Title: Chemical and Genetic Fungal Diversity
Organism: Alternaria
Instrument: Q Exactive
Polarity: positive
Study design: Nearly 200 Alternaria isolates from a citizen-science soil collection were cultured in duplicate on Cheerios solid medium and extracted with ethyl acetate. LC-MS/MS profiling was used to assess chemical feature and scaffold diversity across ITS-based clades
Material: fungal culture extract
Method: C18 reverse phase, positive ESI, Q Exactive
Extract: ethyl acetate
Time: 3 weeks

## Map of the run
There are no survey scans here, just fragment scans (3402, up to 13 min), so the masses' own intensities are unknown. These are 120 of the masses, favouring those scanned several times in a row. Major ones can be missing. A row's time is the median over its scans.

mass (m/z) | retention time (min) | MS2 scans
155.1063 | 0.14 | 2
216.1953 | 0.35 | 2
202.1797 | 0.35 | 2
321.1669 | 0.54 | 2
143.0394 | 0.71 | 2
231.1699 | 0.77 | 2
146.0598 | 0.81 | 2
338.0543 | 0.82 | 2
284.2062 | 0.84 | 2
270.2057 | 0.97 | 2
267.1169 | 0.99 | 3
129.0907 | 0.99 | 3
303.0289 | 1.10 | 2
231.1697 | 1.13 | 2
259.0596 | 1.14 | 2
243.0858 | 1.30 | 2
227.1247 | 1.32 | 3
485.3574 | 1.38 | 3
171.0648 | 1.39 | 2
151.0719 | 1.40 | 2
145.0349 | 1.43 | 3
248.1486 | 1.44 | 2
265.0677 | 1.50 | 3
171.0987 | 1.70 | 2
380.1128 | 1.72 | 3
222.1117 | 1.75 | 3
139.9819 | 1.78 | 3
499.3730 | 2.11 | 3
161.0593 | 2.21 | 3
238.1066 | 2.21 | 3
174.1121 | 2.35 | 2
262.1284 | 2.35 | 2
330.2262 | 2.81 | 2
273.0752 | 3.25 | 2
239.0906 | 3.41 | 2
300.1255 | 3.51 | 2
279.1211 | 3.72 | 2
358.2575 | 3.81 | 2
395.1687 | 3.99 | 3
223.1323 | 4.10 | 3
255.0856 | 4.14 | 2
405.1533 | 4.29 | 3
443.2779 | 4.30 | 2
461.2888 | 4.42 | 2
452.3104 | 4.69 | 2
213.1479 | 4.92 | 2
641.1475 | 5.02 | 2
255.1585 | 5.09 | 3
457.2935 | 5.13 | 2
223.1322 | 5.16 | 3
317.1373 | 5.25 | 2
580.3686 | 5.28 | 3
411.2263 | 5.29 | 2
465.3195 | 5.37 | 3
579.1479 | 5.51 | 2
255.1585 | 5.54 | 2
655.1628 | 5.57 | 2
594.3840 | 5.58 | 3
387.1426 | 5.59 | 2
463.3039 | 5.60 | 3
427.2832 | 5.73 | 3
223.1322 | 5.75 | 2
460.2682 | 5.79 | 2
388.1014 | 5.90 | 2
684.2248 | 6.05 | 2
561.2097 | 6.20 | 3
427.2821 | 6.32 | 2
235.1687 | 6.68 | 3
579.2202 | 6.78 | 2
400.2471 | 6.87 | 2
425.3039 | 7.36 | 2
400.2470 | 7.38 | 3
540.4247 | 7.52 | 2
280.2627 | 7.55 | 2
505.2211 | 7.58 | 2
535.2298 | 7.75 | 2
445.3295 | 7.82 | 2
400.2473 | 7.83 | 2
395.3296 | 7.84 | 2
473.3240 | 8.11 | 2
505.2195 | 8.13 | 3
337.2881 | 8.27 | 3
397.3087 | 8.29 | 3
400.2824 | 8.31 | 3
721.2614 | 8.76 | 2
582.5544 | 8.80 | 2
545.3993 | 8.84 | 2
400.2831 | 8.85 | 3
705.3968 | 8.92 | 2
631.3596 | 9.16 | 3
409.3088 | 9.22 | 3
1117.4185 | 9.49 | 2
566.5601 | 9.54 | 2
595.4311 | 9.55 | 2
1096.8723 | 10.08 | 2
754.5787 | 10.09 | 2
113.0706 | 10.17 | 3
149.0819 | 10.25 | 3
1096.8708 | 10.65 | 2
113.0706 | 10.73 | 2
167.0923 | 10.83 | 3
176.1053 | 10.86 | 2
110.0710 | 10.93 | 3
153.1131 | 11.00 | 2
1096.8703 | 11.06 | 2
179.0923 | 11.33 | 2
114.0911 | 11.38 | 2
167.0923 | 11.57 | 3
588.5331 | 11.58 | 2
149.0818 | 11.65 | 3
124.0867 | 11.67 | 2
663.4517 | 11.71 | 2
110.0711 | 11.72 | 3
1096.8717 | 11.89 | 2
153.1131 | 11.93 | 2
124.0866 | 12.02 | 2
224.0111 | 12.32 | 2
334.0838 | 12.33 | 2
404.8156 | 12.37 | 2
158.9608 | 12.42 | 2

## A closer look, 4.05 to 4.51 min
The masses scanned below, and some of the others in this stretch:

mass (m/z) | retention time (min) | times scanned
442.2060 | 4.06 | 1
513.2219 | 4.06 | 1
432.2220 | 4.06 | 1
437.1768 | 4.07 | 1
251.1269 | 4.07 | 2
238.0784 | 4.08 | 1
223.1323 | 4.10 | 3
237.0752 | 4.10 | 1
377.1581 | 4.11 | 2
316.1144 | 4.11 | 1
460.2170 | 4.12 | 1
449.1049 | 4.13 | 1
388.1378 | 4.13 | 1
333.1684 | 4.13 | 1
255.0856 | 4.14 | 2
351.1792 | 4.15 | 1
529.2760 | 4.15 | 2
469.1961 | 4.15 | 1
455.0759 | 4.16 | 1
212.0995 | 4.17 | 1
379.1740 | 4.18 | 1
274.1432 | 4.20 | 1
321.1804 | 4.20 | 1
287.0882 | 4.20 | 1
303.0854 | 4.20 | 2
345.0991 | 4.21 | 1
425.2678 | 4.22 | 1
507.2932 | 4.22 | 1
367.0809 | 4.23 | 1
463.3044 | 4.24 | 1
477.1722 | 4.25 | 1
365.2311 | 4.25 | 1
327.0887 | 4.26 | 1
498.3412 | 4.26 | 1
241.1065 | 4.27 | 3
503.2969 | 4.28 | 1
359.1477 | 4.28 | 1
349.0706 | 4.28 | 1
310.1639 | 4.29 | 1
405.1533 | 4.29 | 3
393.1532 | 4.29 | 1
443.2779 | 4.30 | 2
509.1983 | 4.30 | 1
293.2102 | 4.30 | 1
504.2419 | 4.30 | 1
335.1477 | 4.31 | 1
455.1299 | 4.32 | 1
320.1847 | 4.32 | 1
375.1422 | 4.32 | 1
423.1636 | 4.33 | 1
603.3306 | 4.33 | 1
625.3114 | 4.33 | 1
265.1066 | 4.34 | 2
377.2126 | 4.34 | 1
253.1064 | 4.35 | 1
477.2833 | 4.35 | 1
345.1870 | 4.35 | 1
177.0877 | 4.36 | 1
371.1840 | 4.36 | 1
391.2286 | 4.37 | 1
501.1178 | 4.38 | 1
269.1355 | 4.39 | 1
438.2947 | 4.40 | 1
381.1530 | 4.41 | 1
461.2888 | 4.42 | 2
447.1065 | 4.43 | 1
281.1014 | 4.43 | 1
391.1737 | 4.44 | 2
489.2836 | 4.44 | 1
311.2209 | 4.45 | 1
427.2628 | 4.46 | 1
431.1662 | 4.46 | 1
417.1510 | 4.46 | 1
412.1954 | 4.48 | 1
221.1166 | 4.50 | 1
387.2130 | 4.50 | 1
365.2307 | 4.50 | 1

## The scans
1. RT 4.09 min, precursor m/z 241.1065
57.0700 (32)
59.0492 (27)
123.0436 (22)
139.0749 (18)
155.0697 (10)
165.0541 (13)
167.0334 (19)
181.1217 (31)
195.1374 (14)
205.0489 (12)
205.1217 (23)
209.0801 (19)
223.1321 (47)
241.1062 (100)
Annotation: Best ion formula, uncertain: C12H17O5+. Confidence 0.60.
Peak formulas, by exact mass: m/z 57.0700 C4H9+; m/z 59.0492 C3H7O+; m/z 123.0436 C7H7O2+; m/z 139.0749 C8H11O2+; m/z 155.0697 C8H11O3+; m/z 165.0541 C9H9O3+; m/z 167.0334 C8H7O4+; m/z 209.0801 C11H13O4+; m/z 241.1062 C12H17O5+ (precursor)

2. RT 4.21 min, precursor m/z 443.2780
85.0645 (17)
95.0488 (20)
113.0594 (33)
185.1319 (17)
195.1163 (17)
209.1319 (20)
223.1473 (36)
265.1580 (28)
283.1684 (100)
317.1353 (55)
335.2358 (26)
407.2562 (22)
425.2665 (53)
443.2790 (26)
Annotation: Best ion formula, uncertain: C27H39O5+. Confidence 0.90.
Peak formulas, by exact mass: m/z 85.0645 C5H9O+; m/z 95.0488 C6H7O+; m/z 113.0594 C6H9O2+; m/z 185.1319 C14H17+; m/z 195.1163 C15H15+; m/z 209.1319 C16H17+; m/z 223.1473 C17H19+; m/z 265.1580 C19H21O+; m/z 283.1684 C19H23O2+; m/z 335.2358 C24H31O+; m/z 407.2562 C27H35O3+; m/z 425.2665 C27H37O4+; m/z 443.2790 C27H39O5+ (precursor)

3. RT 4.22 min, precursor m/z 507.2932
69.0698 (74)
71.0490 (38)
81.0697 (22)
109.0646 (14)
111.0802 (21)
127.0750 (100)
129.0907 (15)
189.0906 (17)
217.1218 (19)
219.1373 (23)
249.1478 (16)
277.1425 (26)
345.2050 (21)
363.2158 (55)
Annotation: Best ion formula, uncertain: C28H43O8+. Confidence 0.81.
Peak formulas, by exact mass: m/z 69.0698 C5H9+; m/z 71.0490 C4H7O+; m/z 81.0697 C6H9+; m/z 109.0646 C7H9O+; m/z 111.0802 C7H11O+; m/z 127.0750 C7H11O2+; m/z 129.0907 C7H13O2+; m/z 189.0906 C12H13O2+; m/z 217.1218 C14H17O2+; m/z 219.1373 C14H19O2+; m/z 249.1478 C15H21O3+; m/z 277.1425 C16H21O4+; m/z 345.2050 C21H29O4+; m/z 363.2158 C21H31O5+

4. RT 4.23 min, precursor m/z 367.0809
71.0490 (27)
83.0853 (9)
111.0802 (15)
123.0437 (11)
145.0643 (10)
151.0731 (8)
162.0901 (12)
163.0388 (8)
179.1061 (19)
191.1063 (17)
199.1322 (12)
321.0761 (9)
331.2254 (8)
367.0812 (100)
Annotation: Best ion formula, uncertain: C20H15O7+. Another ion of the same compound would help confirm this.

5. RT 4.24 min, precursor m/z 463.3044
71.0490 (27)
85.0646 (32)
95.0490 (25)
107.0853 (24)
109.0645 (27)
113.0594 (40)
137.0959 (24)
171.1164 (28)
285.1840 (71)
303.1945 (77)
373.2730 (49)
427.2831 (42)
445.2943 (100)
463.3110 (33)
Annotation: Composition C27H43O6+; not identified further. Confidence 1.00. Likely class: Steroids and steroid derivatives.
Peak formulas, by exact mass: m/z 71.0490 C4H7O+; m/z 85.0646 C5H9O+; m/z 95.0490 C6H7O+; m/z 107.0853 C8H11+; m/z 109.0645 C7H9O+; m/z 113.0594 C6H9O2+; m/z 137.0959 C9H13O+; m/z 171.1164 C13H15+; m/z 285.1840 C19H25O2+; m/z 303.1945 C19H27O3+; m/z 373.2730 C24H37O3+; m/z 427.2831 C27H39O4+; m/z 445.2943 C27H41O5+

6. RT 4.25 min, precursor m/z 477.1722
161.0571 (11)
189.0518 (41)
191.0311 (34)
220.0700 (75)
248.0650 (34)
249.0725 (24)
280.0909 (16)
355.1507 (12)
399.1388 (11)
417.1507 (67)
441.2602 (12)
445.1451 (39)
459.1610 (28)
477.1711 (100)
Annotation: Best ion formula, uncertain: C22H30NaO10+. Confidence 0.87.
Peak formulas, by exact mass: m/z 161.0571 C8H10NaO2+; m/z 189.0518 C9H10NaO3+; m/z 191.0311 C8H8NaO4+; m/z 220.0700 C10H13NaO4+•; m/z 248.0650 C11H13NaO5+•; m/z 249.0725 C11H14NaO5+; m/z 280.0909 C12H17NaO6+•; m/z 355.1507 C19H24NaO5+; m/z 399.1388 C20H24NaO7+; m/z 417.1507 C20H26NaO8+; m/z 445.1451 C21H26NaO9+; m/z 459.1610 C22H28NaO9+; m/z 477.1711 C22H30NaO10+ (precursor)

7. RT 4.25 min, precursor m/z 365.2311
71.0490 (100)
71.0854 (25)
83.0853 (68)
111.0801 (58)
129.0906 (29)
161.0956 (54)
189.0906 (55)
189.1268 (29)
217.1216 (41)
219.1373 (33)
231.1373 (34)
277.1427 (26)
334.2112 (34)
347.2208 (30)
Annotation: Composition C21H33O5+; not identified further. Confidence 0.91.
Peak formulas, by exact mass: m/z 71.0490 C4H7O+; m/z 71.0854 C5H11+; m/z 83.0853 C6H11+; m/z 111.0801 C7H11O+; m/z 129.0906 C7H13O2+; m/z 161.0956 C11H13O+; m/z 189.0906 C12H13O2+; m/z 189.1268 C13H17O+; m/z 217.1216 C14H17O2+; m/z 219.1373 C14H19O2+; m/z 231.1373 C15H19O2+; m/z 277.1427 C16H21O4+; m/z 347.2208 C21H31O4+

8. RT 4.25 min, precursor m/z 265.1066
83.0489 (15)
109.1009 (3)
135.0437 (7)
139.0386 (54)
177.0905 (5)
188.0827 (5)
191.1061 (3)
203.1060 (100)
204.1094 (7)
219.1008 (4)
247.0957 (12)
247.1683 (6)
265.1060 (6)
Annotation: Composition C14H17O5+; not identified further. Confidence 1.00.
Peak formulas, by exact mass: m/z 83.0489 C5H7O+; m/z 135.0437 C8H7O2+; m/z 139.0386 C7H7O3+; m/z 177.0905 C11H13O2+; m/z 203.1060 C13H15O2+; m/z 247.0957 C14H15O4+; m/z 265.1060 C14H17O5+ (precursor)

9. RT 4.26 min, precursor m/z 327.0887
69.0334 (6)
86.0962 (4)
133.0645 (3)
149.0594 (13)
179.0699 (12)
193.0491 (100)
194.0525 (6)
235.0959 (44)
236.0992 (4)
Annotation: Likely formula C15H18O6S ([M+H]+, ion C15H19O6S+). Confidence 0.95.
Peak formulas, by exact mass: m/z 69.0334 C4H5O+; m/z 149.0594 C9H9O2+; m/z 179.0699 C10H11O3+; m/z 193.0491 C10H9O4+; m/z 235.0959 C13H15O4+

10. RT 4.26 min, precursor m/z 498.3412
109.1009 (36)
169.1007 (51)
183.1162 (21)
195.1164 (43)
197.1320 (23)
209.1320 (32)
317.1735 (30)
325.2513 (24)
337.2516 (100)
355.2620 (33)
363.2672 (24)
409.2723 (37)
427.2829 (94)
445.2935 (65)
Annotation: Likely formula C27H44O7 ([M+NH4]+, ion C27H48NO7+). Confidence 0.97.
Peak formulas, by exact mass: m/z 109.1009 C8H13+; m/z 169.1007 C13H13+; m/z 183.1162 C14H15+; m/z 195.1164 C15H15+; m/z 197.1320 C15H17+; m/z 209.1320 C16H17+; m/z 337.2516 C24H33O+; m/z 355.2620 C24H35O2+; m/z 363.2672 C26H35O+; m/z 409.2723 C27H37O3+; m/z 427.2829 C27H39O4+; m/z 445.2935 C27H41O5+

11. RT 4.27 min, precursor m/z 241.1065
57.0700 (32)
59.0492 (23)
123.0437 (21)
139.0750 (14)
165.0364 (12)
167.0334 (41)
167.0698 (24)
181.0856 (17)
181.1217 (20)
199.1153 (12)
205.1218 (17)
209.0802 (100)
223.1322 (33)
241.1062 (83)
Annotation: Likely formula C12H16O5 ([M+H]+, ion C12H17O5+). Confidence 0.87.
Peak formulas, by exact mass: m/z 57.0700 C4H9+; m/z 59.0492 C3H7O+; m/z 123.0437 C7H7O2+; m/z 139.0750 C8H11O2+; m/z 167.0334 C8H7O4+; m/z 167.0698 C9H11O3+; m/z 181.0856 C10H13O3+; m/z 209.0802 C11H13O4+; m/z 241.1062 C12H17O5+ (precursor)
Candidates for C12H16O5 [M+H]+, with the chance of each: Pyrenocine E, COc1cc(=O)oc(C)c1C(=O)CC(C)OC, p=0.05; 5-methoxycochlione B, COC1C2=C(OC(C)(C)CC2=O)C2OC2C1O, p=0.05; none of these, p=0.90

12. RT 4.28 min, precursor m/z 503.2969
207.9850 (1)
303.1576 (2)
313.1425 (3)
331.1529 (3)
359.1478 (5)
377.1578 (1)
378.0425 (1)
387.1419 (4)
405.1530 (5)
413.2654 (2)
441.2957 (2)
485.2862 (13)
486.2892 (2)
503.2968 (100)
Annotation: Appears at about the same time as scan 10, and together they fit one molecule, C27H44O7, as [M+NH4]+ there and [M+Na]+ here. So this ion is probably C27H44NaO7+.

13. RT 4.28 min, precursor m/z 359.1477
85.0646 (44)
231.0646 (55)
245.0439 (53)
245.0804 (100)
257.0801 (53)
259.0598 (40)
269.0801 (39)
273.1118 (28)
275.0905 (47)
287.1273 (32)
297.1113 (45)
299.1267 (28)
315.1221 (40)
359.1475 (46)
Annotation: Composition C20H23O6+; not identified further. Confidence 1.00.
Peak formulas, by exact mass: m/z 85.0646 C5H9O+; m/z 231.0646 C13H11O4+; m/z 245.0439 C13H9O5+; m/z 245.0804 C14H13O4+; m/z 257.0801 C15H13O4+; m/z 259.0598 C14H11O5+; m/z 269.0801 C16H13O4+; m/z 273.1118 C16H17O4+; m/z 275.0905 C15H15O5+; m/z 287.1273 C17H19O4+; m/z 297.1113 C18H17O4+; m/z 299.1267 C18H19O4+; m/z 315.1221 C18H19O5+; m/z 359.1475 C20H23O6+ (precursor)

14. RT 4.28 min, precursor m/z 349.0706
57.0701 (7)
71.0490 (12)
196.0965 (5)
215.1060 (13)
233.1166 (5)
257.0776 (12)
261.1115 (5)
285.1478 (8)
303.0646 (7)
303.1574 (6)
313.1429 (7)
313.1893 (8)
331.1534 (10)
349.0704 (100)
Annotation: Comes out with scan 9, and together they fit one molecule, C15H18O6S, as [M+H]+ there and [M+Na]+ here. From this scan alone: Composition C20H13O6+; not identified further. A better scan would help confirm this.

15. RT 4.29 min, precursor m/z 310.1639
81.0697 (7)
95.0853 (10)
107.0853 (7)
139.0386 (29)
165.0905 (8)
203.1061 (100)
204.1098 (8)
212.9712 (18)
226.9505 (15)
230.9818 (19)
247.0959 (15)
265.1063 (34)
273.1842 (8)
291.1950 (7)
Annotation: Likely formula C16H20O5 ([M+NH4]+, ion C16H24NO5+). Confidence 0.92.
Peak formulas, by exact mass: m/z 81.0697 C6H9+; m/z 95.0853 C7H11+; m/z 107.0853 C8H11+; m/z 139.0386 C7H7O3+; m/z 165.0905 C10H13O2+; m/z 203.1061 C13H15O2+; m/z 247.0959 C14H15O4+; m/z 265.1063 C14H17O5+

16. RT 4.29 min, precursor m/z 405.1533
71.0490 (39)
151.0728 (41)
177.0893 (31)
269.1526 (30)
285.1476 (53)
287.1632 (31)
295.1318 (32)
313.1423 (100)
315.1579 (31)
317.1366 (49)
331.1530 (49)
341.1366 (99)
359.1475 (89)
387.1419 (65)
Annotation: Composition C21H25O8+; not identified further. Confidence 0.99.
Peak formulas, by exact mass: m/z 71.0490 C4H7O+; m/z 269.1526 C18H21O2+; m/z 285.1476 C18H21O3+; m/z 287.1632 C18H23O3+; m/z 295.1318 C19H19O3+; m/z 313.1423 C19H21O4+; m/z 315.1579 C19H23O4+; m/z 317.1366 C18H21O5+; m/z 331.1530 C19H23O5+; m/z 341.1366 C20H21O5+; m/z 359.1475 C20H23O6+; m/z 387.1419 C21H23O7+

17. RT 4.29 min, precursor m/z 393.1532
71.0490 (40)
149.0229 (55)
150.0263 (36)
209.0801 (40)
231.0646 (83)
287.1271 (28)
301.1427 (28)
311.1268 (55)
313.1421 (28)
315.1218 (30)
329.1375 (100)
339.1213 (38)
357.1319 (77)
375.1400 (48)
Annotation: Likely formula C20H24O8 ([M+H]+, ion C20H25O8+). Confidence 0.91.
Peak formulas, by exact mass: m/z 71.0490 C4H7O+; m/z 149.0229 C8H5O3+; m/z 209.0801 C11H13O4+; m/z 231.0646 C13H11O4+; m/z 287.1271 C17H19O4+; m/z 301.1427 C18H21O4+; m/z 311.1268 C19H19O4+; m/z 313.1421 C19H21O4+; m/z 315.1218 C18H19O5+; m/z 329.1375 C19H21O5+; m/z 339.1213 C20H19O5+; m/z 357.1319 C20H21O6+

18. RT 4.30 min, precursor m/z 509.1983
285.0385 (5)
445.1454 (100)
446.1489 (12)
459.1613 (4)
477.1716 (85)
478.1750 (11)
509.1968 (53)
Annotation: Best ion formula, uncertain: C23H34NaO11+. Confidence 0.78.
Peak formulas, by exact mass: m/z 477.1716 C22H30NaO10+; m/z 509.1968 C23H34NaO11+ (precursor)

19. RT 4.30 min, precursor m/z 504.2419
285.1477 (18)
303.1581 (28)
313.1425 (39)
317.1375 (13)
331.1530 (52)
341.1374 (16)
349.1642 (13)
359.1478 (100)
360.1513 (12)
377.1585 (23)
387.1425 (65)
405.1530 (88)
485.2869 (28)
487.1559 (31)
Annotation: Best ion formula, uncertain: C23H38NO11+. Another ion of the same compound would help confirm this. Confidence 0.76.
Peak formulas, by exact mass: m/z 341.1374 C20H21O5+; m/z 359.1478 C20H23O6+; m/z 377.1585 C20H25O7+; m/z 387.1425 C21H23O7+; m/z 405.1530 C21H25O8+

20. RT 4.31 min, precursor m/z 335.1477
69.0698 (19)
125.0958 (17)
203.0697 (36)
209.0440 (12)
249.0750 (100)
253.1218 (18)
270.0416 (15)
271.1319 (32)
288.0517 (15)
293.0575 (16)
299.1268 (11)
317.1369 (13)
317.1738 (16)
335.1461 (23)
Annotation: Composition C18H23O6+; not identified further. Confidence 0.98.
Peak formulas, by exact mass: m/z 69.0698 C5H9+; m/z 125.0958 C8H13O+; m/z 203.0697 C12H11O3+; m/z 209.0440 C10H9O5+; m/z 249.0750 C13H13O5+; m/z 253.1218 C17H17O2+; m/z 271.1319 C17H19O3+; m/z 299.1268 C18H19O4+; m/z 317.1369 C18H21O5+; m/z 335.1461 C18H23O6+ (precursor)

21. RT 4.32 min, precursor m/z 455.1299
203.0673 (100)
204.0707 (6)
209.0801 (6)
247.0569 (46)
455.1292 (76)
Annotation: Best ion formula, uncertain: C22H24NaO9+. Confidence 0.81.
Peak formulas, by exact mass: m/z 203.0673 C10H12NaO3+; m/z 209.0801 C11H13O4+; m/z 247.0569 C11H12NaO5+; m/z 455.1292 C22H24NaO9+ (precursor)

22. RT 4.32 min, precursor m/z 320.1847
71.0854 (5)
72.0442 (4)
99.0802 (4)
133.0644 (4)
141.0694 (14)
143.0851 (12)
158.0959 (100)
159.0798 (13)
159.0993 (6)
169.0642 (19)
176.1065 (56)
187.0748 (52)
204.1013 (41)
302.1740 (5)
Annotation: Composition C18H26NO4+; not identified further. Confidence 1.00. Likely class: Carboxylic acids and derivatives.
Peak formulas, by exact mass: m/z 71.0854 C5H11+; m/z 72.0442 C3H6NO+; m/z 141.0694 C11H9+; m/z 143.0851 C11H11+; m/z 158.0959 C11H12N+; m/z 159.0798 C11H11O+; m/z 169.0642 C12H9O+; m/z 176.1065 C11H14NO+; m/z 187.0748 C12H11O2+; m/z 204.1013 C12H14NO2+; m/z 302.1740 C18H24NO3+

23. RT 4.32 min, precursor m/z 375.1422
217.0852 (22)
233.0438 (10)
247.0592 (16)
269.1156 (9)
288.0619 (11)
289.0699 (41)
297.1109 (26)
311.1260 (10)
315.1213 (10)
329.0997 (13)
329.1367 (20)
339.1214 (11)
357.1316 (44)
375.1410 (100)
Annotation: Comes out with scan 17, and together they fit one molecule, C20H24O8, as [M+H]+ there and [M+H-H2O]+ here. So this ion is probably C20H23O7+.
Peak formulas, by exact mass: m/z 217.0852 C13H13O3+; m/z 233.0438 C12H9O5+; m/z 247.0592 C13H11O5+; m/z 269.1156 C17H17O3+; m/z 288.0619 C15H12O6+•; m/z 289.0699 C15H13O6+; m/z 297.1109 C18H17O4+; m/z 311.1260 C19H19O4+; m/z 315.1213 C18H19O5+; m/z 329.1367 C19H21O5+; m/z 339.1214 C20H19O5+; m/z 357.1316 C20H21O6+; m/z 375.1410 C20H23O7+ (precursor)

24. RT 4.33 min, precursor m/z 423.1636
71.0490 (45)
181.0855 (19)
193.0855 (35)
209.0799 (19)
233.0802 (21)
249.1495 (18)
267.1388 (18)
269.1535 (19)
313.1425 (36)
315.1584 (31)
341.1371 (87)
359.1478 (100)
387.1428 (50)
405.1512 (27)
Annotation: Likely formula C21H26O9 ([M+H]+, ion C21H27O9+). Confidence 0.92.
Peak formulas, by exact mass: m/z 71.0490 C4H7O+; m/z 181.0855 C10H13O3+; m/z 193.0855 C11H13O3+; m/z 209.0799 C11H13O4+; m/z 233.0802 C13H13O4+; m/z 269.1535 C18H21O2+; m/z 313.1425 C19H21O4+; m/z 315.1584 C19H23O4+; m/z 341.1371 C20H21O5+; m/z 359.1478 C20H23O6+; m/z 387.1428 C21H23O7+
Candidates for C21H26O9 [M+H]+, with the chance of each: CC1C(=O)CC2C(O)C34C5CC(C(C)(C)C)C36C(OC(=O)C6O)OC4(C(=O)O5)C12O, p=0.19; CC1C(=O)OC2C(O)C34C5CC(C(C)(C)C)C36C(OC(=O)C6C)OC4(C(=O)O5)C12O, p=0.14; C=C1OC2OC34C(=O)OC5CC(C(C)(C)C)C2(C1O)C53C(O)C1OC(=O)C(C)C14O, p=0.10; CC1C(=O)OC2CC34OC5OC(=O)C(O)C56C(C)(C(C)(C)C)CC(OC3=O)C46C21O, p=0.03; none of these, p=0.54

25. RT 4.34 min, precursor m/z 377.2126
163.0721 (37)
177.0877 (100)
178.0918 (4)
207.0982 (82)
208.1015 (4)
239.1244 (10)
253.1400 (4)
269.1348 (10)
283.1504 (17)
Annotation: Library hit: COCN(CO)c1nc(N(COC)COC)nc(N(COC)COC)n1; C14H28N6O6; [M+H]+.
Peak formulas, by exact mass: m/z 163.0721 C6H7N6+; m/z 177.0877 C7H9N6+; m/z 207.0982 C8H11N6O+; m/z 283.1504 C11H19N6O3+

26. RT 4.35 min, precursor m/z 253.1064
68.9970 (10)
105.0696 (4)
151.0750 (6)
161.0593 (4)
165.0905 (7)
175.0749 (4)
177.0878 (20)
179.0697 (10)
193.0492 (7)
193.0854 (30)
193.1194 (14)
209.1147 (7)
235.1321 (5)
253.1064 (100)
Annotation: Likely formula C13H16O5 ([M+H]+, ion C13H17O5+). Confidence 0.92.
Peak formulas, by exact mass: m/z 68.9970 C3HO2+; m/z 105.0696 C8H9+; m/z 151.0750 C9H11O2+; m/z 161.0593 C10H9O2+; m/z 165.0905 C10H13O2+; m/z 175.0749 C11H11O2+; m/z 179.0697 C10H11O3+; m/z 193.0492 C10H9O4+; m/z 193.0854 C11H13O3+; m/z 253.1064 C13H17O5+ (precursor)
Candidates for C13H16O5 [M+H]+, with the chance of each: COc1cc(=O)oc(C)c1C=CCCOC(C)=O, p=0.07; 5-(4-methoxy-6-oxopyran-2-yl)-3-methylhex-4-enoic acid, COc1cc(C(C)=CC(C)CC(=O)O)oc(=O)c1, p=0.05; none of these, p=0.88

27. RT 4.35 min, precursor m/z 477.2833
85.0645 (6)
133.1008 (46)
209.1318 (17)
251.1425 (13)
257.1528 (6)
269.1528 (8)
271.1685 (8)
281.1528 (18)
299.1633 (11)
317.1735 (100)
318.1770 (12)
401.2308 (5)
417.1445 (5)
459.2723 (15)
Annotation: Likely formula C27H40O7 ([M+H]+, ion C27H41O7+). Confidence 0.92.
Peak formulas, by exact mass: m/z 85.0645 C5H9O+; m/z 133.1008 C10H13+; m/z 209.1318 C16H17+; m/z 251.1425 C18H19O+; m/z 257.1528 C17H21O2+; m/z 269.1528 C18H21O2+; m/z 271.1685 C18H23O2+; m/z 299.1633 C19H23O3+; m/z 317.1735 C19H25O4+; m/z 401.2308 C24H33O5+; m/z 459.2723 C27H39O6+

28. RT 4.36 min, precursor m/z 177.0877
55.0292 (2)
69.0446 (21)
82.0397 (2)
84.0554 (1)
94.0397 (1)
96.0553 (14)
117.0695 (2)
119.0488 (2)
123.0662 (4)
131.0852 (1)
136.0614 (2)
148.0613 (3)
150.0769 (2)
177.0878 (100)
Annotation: Composition C7H9N6+; not identified further. Confidence 0.99.
Peak formulas, by exact mass: m/z 55.0292 C2H3N2+; m/z 69.0446 C3H5N2+; m/z 82.0397 C3H4N3+; m/z 84.0554 C3H6N3+; m/z 94.0397 C4H4N3+; m/z 96.0553 C4H6N3+; m/z 123.0662 C5H7N4+; m/z 136.0614 C5H6N5+; m/z 148.0613 C6H6N5+; m/z 150.0769 C6H8N5+; m/z 177.0878 C7H9N6+ (precursor)

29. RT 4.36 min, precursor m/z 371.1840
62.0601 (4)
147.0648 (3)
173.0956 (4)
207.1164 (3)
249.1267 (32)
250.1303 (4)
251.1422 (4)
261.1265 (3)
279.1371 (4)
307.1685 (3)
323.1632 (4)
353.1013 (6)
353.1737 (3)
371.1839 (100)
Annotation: Best ion formula, uncertain: C22H27O5+. Confidence 0.90.
Peak formulas, by exact mass: m/z 147.0648 C6H11O4+; m/z 173.0956 C12H13O+; m/z 207.1164 C16H15+; m/z 249.1267 C18H17O+; m/z 251.1422 C18H19O+; m/z 261.1265 C19H17O+; m/z 279.1371 C19H19O2+; m/z 307.1685 C21H23O2+; m/z 323.1632 C21H23O3+; m/z 353.1737 C22H25O4+; m/z 371.1839 C22H27O5+ (precursor)

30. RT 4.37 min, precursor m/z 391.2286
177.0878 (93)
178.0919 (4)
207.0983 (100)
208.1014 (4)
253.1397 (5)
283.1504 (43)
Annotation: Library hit: Hexa(methoxymethyl)melamine; C15H30N6O6; [M+H]+; COCN(COC)c1nc(N(COC)COC)nc(N(COC)COC)n1. Compound class: Organonitrogen compounds.
Peak formulas, by exact mass: m/z 177.0878 C7H9N6+; m/z 207.0983 C8H11N6O+; m/z 253.1397 C9H21N2O6+

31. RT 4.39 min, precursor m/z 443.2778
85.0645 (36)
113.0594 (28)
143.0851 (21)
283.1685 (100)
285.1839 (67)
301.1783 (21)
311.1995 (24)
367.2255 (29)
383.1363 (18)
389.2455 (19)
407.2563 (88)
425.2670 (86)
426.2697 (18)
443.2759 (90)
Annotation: Composition C27H39O5+; not identified further. Confidence 1.00.
Peak formulas, by exact mass: m/z 85.0645 C5H9O+; m/z 113.0594 C6H9O2+; m/z 143.0851 C11H11+; m/z 283.1685 C19H23O2+; m/z 285.1839 C19H25O2+; m/z 301.1783 C19H25O3+; m/z 311.1995 C21H27O2+; m/z 367.2255 C24H31O3+; m/z 389.2455 C27H33O2+; m/z 407.2563 C27H35O3+; m/z 425.2670 C27H37O4+; m/z 443.2759 C27H39O5+ (precursor)

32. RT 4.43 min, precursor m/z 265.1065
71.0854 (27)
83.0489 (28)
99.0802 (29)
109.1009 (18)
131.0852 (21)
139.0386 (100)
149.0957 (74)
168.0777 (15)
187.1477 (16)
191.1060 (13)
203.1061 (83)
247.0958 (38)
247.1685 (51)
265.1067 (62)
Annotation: Composition C14H17O5+; not identified further. Confidence 1.00.
Peak formulas, by exact mass: m/z 71.0854 C5H11+; m/z 83.0489 C5H7O+; m/z 99.0802 C6H11O+; m/z 109.1009 C8H13+; m/z 131.0852 C10H11+; m/z 139.0386 C7H7O3+; m/z 149.0957 C10H13O+; m/z 168.0777 C9H12O3+•; m/z 191.1060 C12H15O2+; m/z 203.1061 C13H15O2+; m/z 247.0958 C14H15O4+; m/z 265.1067 C14H17O5+ (precursor)

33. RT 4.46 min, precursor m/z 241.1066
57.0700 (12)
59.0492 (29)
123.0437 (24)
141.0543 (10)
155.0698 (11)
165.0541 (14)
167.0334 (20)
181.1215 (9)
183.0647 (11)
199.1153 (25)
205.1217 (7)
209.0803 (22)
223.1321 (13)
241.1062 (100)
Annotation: Likely formula C12H16O5 ([M+H]+, ion C12H17O5+). Confidence 0.91.
Peak formulas, by exact mass: m/z 57.0700 C4H9+; m/z 59.0492 C3H7O+; m/z 123.0437 C7H7O2+; m/z 141.0543 C7H9O3+; m/z 155.0698 C8H11O3+; m/z 165.0541 C9H9O3+; m/z 167.0334 C8H7O4+; m/z 183.0647 C9H11O4+; m/z 209.0803 C11H13O4+; m/z 241.1062 C12H17O5+ (precursor)
Candidates for C12H16O5 [M+H]+, with the chance of each: Pyrenocine E, COc1cc(=O)oc(C)c1C(=O)CC(C)OC, p=0.05; 5-methoxycochlione B, COC1C2=C(OC(C)(C)CC2=O)C2OC2C1O, p=0.05; none of these, p=0.90

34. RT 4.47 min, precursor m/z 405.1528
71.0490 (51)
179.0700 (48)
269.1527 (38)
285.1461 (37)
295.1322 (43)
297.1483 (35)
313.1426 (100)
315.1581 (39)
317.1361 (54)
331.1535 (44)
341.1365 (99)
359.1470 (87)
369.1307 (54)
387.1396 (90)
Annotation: Appears at about the same time as scan 24, and the two masses fit one molecule, C21H26O9, as [M+H]+ there and [M+H-H2O]+ here. The ion is then C21H25O8+.
Peak formulas, by exact mass: m/z 71.0490 C4H7O+; m/z 179.0700 C10H11O3+; m/z 269.1527 C18H21O2+; m/z 295.1322 C19H19O3+; m/z 297.1483 C19H21O3+; m/z 313.1426 C19H21O4+; m/z 315.1581 C19H23O4+; m/z 331.1535 C19H23O5+; m/z 341.1365 C20H21O5+; m/z 359.1470 C20H23O6+

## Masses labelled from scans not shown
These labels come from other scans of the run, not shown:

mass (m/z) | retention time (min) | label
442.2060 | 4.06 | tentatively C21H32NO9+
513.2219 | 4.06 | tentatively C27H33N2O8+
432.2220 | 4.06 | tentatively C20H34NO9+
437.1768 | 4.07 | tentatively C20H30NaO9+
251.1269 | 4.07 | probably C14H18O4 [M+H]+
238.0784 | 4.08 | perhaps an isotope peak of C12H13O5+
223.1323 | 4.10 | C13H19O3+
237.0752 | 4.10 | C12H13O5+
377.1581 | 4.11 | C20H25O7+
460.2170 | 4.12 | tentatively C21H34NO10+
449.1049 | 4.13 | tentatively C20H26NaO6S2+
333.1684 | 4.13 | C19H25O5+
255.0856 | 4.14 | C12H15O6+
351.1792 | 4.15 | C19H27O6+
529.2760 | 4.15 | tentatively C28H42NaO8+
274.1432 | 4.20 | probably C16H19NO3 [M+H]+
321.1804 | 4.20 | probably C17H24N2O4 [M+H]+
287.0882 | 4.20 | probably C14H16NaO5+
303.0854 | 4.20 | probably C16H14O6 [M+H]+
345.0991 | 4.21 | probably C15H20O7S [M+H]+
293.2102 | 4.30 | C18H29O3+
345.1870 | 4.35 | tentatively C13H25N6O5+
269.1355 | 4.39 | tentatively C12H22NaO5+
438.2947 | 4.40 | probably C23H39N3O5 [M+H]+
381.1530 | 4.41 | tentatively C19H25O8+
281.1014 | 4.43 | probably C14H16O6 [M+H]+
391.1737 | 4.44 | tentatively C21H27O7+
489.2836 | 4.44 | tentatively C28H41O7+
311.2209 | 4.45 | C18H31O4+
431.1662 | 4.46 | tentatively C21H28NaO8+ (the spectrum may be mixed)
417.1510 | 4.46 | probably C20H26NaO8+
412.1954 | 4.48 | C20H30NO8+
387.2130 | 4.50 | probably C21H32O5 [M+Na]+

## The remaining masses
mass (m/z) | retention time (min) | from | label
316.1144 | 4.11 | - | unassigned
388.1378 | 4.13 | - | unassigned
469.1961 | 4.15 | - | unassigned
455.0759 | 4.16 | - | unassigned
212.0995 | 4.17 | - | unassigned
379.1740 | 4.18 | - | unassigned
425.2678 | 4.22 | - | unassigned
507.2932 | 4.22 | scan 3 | tentatively C28H43O8+
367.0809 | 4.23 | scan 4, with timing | tentatively C20H15O7+, though it may just be [M+Na]+ of the molecule that gives 345.0991 (C15H20O7S)
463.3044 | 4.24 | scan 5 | C27H43O6+
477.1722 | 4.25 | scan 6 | tentatively C22H30NaO10+
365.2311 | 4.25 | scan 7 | C21H33O5+
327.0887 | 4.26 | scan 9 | probably C15H18O6S [M+H]+
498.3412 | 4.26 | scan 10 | probably C27H44O7 [M+NH4]+
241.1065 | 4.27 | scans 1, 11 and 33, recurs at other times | probably C12H16O5 [M+H]+ (perhaps background, or a peak's tail)
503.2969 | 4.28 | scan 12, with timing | probably [M+Na]+ of the molecule that gives 498.3412 (C27H44O7)
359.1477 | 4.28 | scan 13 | C20H23O6+
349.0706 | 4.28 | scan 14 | probably C20H13O6+
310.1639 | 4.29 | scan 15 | probably C16H20O5 [M+NH4]+
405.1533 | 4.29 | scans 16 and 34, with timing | probably [M+H-H2O]+ of the molecule that gives 423.1636 (C21H26O9)
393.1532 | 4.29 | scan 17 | probably C20H24O8 [M+H]+
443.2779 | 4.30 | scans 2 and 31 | tentatively C27H39O5+
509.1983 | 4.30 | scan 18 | tentatively C23H34NaO11+
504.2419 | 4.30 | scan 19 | tentatively C23H38NO11+
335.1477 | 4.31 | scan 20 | C18H23O6+
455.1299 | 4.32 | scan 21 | tentatively C22H24NaO9+
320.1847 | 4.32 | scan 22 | C18H26NO4+
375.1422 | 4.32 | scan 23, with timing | probably [M+H-H2O]+ of the molecule that gives 393.1532 (C20H24O8)
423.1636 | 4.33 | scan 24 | probably C21H26O9 [M+H]+
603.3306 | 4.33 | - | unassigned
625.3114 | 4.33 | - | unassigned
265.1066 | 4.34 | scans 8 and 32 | C14H17O5+
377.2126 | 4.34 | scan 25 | putatively COCN(CO)c1nc(N(COC)COC)nc(N(COC)COC)n1, C14H28N6O6 [M+H]+, usually a lab contaminant
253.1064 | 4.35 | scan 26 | probably C13H16O5 [M+H]+
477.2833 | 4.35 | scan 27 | probably C27H40O7 [M+H]+
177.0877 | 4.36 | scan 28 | C7H9N6+
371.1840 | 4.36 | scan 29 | tentatively C22H27O5+
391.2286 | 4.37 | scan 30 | putatively Hexa(methoxymethyl)melamine, C15H30N6O6 [M+H]+, usually a lab contaminant
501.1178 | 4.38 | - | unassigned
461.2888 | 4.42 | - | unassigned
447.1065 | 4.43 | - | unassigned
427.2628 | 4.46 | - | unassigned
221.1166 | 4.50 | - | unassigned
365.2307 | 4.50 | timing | probably [M+H]+ of the molecule that gives 387.2130 (C21H32O5)

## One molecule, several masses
- At 4.26 min, 2 masses probably come from one molecule, C27H44O7: 498.3412 [M+NH4]+ and 503.2969 [M+Na]+.
- At 4.29 min, 2 masses probably come from one molecule, C20H24O8: 393.1532 [M+H]+ and 375.1422 [M+H-H2O]+.
- At 4.33 min, 2 masses probably come from one molecule, C21H26O9: 423.1636 [M+H]+ and 405.1533 [M+H-H2O]+.
- At 4.50 min, 2 masses probably come from one molecule, C21H32O5: 387.2130 [M+Na]+ and 365.2307 [M+H]+.